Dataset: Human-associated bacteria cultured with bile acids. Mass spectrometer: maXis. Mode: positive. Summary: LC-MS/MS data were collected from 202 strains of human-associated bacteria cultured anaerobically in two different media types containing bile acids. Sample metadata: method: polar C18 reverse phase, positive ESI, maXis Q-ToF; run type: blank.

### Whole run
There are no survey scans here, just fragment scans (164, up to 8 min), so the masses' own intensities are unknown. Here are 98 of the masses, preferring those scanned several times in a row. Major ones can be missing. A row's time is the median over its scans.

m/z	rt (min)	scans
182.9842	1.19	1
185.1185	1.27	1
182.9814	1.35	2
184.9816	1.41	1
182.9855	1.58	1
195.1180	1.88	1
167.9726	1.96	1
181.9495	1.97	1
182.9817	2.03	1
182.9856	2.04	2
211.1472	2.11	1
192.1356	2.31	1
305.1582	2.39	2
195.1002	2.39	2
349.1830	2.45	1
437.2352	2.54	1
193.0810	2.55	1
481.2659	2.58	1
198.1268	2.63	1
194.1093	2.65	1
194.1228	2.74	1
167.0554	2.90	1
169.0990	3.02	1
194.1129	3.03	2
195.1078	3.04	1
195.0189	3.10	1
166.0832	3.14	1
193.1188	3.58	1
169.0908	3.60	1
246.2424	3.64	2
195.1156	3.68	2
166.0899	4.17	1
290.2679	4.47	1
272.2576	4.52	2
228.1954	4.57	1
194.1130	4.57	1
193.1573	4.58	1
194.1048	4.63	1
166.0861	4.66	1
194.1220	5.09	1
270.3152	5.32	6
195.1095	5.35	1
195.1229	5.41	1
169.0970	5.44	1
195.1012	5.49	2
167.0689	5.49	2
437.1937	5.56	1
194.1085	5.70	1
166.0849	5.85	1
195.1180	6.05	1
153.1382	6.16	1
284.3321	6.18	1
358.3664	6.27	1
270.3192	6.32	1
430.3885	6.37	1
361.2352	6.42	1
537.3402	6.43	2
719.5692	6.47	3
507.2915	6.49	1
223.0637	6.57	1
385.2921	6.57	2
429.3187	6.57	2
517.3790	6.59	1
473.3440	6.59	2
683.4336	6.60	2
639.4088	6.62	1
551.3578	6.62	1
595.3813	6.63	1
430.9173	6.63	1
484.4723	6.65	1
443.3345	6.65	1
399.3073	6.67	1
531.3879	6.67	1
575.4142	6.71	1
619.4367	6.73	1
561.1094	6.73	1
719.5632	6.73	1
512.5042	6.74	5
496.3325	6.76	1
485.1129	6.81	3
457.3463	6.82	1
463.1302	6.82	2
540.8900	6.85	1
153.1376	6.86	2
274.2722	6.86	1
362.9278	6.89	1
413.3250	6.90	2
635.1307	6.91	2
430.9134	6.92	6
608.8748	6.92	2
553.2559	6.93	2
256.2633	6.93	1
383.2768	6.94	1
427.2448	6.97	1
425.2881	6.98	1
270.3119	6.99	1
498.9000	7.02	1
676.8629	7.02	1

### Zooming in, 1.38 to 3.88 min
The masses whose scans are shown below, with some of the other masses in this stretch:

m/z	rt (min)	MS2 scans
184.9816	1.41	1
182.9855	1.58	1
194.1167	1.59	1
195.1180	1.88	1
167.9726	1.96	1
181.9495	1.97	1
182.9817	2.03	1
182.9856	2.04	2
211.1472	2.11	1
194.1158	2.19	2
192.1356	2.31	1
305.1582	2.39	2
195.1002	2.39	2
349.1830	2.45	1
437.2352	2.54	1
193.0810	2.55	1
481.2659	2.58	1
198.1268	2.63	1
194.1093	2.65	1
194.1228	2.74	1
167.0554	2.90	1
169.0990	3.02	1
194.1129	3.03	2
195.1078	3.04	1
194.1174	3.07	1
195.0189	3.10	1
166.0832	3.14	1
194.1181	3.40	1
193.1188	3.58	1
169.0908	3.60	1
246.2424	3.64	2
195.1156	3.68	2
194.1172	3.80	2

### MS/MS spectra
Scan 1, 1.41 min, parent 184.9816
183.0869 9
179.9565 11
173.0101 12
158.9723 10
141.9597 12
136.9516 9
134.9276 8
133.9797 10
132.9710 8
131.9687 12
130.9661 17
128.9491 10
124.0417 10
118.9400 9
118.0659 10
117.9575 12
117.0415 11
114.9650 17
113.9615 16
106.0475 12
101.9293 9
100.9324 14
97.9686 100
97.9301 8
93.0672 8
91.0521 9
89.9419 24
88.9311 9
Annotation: Reads as inorganic or metal-containing ion. Confidence 0.65.

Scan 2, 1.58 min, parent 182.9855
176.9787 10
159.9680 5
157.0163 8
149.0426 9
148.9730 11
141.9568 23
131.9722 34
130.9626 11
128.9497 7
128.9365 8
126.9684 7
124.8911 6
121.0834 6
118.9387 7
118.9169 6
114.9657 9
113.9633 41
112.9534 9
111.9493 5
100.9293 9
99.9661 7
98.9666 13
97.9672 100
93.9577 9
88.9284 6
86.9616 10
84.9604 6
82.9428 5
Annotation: Reads as inorganic or metal-containing ion. Confidence 0.80.

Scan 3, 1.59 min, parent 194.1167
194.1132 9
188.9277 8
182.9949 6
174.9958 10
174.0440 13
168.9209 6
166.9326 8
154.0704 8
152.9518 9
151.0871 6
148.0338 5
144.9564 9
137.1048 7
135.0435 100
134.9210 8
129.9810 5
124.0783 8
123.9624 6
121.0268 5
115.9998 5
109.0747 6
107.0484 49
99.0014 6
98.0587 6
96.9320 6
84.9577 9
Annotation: Best ion formula, uncertain: C11H16NO2+. Confidence 0.57.
Assigned peaks:
- 107.0484 C7H7O+ (loss of C4H9NO)
- 135.0435 C8H7O2+ (loss of C3H9N)

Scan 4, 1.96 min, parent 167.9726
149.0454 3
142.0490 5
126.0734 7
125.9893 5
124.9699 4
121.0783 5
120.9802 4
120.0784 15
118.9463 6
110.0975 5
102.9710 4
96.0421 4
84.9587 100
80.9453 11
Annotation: Probably not a sample metabolite as such: calcium adduct ion, CaC5H4O4+. Confidence 0.85.

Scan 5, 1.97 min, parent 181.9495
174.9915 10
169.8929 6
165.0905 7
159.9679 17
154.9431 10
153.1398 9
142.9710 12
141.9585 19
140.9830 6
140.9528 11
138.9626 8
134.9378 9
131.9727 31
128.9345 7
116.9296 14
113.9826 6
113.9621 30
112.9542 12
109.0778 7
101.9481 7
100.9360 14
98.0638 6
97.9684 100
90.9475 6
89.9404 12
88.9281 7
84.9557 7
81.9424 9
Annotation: Reads as inorganic or metal-containing ion. Confidence 0.65.

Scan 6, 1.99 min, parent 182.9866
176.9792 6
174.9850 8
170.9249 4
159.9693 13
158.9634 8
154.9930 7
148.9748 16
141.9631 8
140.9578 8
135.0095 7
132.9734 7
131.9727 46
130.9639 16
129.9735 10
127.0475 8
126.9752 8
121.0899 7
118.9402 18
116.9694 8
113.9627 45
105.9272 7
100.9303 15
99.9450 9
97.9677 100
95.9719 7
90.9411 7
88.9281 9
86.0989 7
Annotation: Reads as inorganic or metal-containing ion. Confidence 0.80.

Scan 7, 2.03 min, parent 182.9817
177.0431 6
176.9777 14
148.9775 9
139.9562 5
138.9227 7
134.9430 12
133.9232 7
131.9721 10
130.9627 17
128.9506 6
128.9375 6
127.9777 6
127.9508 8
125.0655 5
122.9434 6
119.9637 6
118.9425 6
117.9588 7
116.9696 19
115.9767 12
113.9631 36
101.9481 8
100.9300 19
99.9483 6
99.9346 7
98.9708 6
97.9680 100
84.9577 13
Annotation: Reads as inorganic or metal-containing ion. Confidence 0.65.

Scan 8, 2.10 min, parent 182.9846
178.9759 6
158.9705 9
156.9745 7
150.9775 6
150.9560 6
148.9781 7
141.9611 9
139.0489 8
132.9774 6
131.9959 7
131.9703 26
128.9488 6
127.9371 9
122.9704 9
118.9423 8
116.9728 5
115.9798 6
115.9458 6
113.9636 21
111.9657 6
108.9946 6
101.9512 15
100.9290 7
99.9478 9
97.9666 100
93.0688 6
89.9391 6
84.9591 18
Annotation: Reads as inorganic or metal-containing ion. Confidence 0.65.

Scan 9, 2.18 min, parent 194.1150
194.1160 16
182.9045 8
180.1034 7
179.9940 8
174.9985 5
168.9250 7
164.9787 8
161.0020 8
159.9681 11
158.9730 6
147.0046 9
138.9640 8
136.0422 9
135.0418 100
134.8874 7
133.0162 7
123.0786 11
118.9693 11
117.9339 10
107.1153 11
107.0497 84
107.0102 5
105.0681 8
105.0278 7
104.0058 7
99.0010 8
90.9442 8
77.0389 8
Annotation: Best ion formula, uncertain: C9H17NNaO2+. Confidence 0.66.
Assigned peaks:
- 77.0389 C6H5+
- 107.0102 C4H4NaO2+ (loss of C5H13N)
- 107.0497 C7H7O+
- 123.0786 C6H12NaO+ (loss of C3H5NO)
- 135.0418 C6H8NaO2+ (loss of C3H9N)
- 194.1160 C9H17NNaO2+ precursor

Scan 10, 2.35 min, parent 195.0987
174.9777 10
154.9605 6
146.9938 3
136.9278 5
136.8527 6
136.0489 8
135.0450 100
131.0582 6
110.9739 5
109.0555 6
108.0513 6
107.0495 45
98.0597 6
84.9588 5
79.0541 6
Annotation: Formula: undetermined. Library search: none.

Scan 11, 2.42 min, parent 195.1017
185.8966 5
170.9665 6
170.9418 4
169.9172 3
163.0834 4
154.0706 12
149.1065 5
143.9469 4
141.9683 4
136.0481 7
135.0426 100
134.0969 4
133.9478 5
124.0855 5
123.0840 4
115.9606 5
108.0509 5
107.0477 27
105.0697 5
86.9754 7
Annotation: Composition C11H15O3+; not identified further. A better scan would help confirm this.

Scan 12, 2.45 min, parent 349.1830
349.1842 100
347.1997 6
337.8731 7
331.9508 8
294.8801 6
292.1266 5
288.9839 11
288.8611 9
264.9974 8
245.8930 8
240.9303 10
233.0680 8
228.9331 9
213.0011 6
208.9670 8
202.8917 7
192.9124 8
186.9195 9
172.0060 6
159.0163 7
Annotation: Best ion formula, uncertain: C18H23F2N4O+. A better scan would help confirm this.

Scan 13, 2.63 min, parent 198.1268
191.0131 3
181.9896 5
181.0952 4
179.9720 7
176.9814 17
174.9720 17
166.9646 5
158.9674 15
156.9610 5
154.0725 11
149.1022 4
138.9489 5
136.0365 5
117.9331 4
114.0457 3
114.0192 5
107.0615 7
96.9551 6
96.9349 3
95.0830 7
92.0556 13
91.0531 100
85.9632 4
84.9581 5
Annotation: Composition C14H16N+; not identified further. A better scan would help confirm this.

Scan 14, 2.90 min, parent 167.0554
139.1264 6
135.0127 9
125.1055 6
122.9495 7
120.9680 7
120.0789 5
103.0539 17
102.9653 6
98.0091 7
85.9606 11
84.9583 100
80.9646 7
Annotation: Best ion formula, uncertain: C5H11O6+. A better scan would help confirm this. Some main peaks are unassigned, so the spectrum may be mixed.

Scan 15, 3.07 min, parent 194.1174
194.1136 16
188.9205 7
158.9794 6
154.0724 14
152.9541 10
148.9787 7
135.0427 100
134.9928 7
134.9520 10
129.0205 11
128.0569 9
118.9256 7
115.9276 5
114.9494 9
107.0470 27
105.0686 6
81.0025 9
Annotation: Composition C11H16NO2+; not identified further.

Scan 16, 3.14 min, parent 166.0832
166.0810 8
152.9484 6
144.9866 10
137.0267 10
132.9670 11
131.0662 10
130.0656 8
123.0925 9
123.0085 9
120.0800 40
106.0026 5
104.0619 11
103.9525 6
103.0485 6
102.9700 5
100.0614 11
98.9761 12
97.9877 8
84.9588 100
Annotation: Formula: undetermined. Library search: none.

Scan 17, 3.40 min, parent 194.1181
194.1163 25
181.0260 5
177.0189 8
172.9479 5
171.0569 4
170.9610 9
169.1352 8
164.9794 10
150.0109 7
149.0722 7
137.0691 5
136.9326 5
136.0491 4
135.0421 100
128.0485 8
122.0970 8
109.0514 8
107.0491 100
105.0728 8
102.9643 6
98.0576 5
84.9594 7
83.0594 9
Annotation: Composition C11H16NO2+; not identified further. A better scan would help confirm this.

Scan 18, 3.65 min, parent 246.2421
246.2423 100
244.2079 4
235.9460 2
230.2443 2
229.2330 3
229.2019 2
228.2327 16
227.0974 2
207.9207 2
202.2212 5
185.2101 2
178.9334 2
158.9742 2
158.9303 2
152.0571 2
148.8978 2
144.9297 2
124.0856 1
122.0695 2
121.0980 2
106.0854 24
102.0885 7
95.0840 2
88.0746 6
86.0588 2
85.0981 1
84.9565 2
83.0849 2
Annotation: Best ion formula, uncertain: C14H32NO2+. Confidence 0.89.
Chance of each structure:
- Myristic acid, CCCCCCCCCCCCCC(=O)O as [M+NH4]+, p=0.24
- 2-[decyl(2-hydroxyethyl)amino]ethanol, CCCCCCCCCCN(CCO)CCO as [M+H]+, p=0.12
- other, p=0.64
Assigned peaks:
- 83.0849 C6H11+
- 106.0854 C4H12NO2+
- 228.2327 C14H30NO+ (loss of H2O)
- 246.2423 C14H32NO2+ precursor

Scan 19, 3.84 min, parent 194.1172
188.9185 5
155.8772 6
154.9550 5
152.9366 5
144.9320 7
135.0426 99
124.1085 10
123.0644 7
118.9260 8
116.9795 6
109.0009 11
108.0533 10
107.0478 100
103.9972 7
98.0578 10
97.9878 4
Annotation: Composition C11H16NO2+; not identified further. A better scan would help confirm this.

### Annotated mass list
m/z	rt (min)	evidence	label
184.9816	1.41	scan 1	probably an inorganic or metal-containing ion
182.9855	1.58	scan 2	probably an inorganic or metal-containing ion
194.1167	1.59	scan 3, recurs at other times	tentatively C11H16NO2+ (perhaps background, or a peak's tail)
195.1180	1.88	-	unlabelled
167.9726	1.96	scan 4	probably a calcium adduct ion
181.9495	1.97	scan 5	probably an inorganic or metal-containing ion
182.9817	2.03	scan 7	probably an inorganic or metal-containing ion
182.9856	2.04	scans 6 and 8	probably an inorganic or metal-containing ion
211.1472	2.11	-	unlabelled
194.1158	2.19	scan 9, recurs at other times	tentatively C9H17NNaO2+ (perhaps background, or a peak's tail)
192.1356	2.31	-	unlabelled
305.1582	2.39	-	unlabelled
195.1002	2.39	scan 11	probably C11H15O3+
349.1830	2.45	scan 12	tentatively C18H23F2N4O+
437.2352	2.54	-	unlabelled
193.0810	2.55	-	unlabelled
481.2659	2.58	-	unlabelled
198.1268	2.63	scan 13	probably C14H16N+
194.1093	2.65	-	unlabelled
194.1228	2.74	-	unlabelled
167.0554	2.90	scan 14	tentatively C5H11O6+ (the spectrum may be mixed)
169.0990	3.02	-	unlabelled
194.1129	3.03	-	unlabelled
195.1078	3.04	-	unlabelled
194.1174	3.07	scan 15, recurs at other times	probably C11H16NO2+ (perhaps background, or a peak's tail)
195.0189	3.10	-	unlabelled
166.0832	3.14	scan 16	unlabelled
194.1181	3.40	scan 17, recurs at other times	probably C11H16NO2+ (perhaps background, or a peak's tail)
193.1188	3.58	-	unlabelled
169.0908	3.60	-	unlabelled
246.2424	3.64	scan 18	tentatively C14H32NO2+
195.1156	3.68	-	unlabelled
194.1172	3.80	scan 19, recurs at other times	probably C11H16NO2+ (perhaps background, or a peak's tail)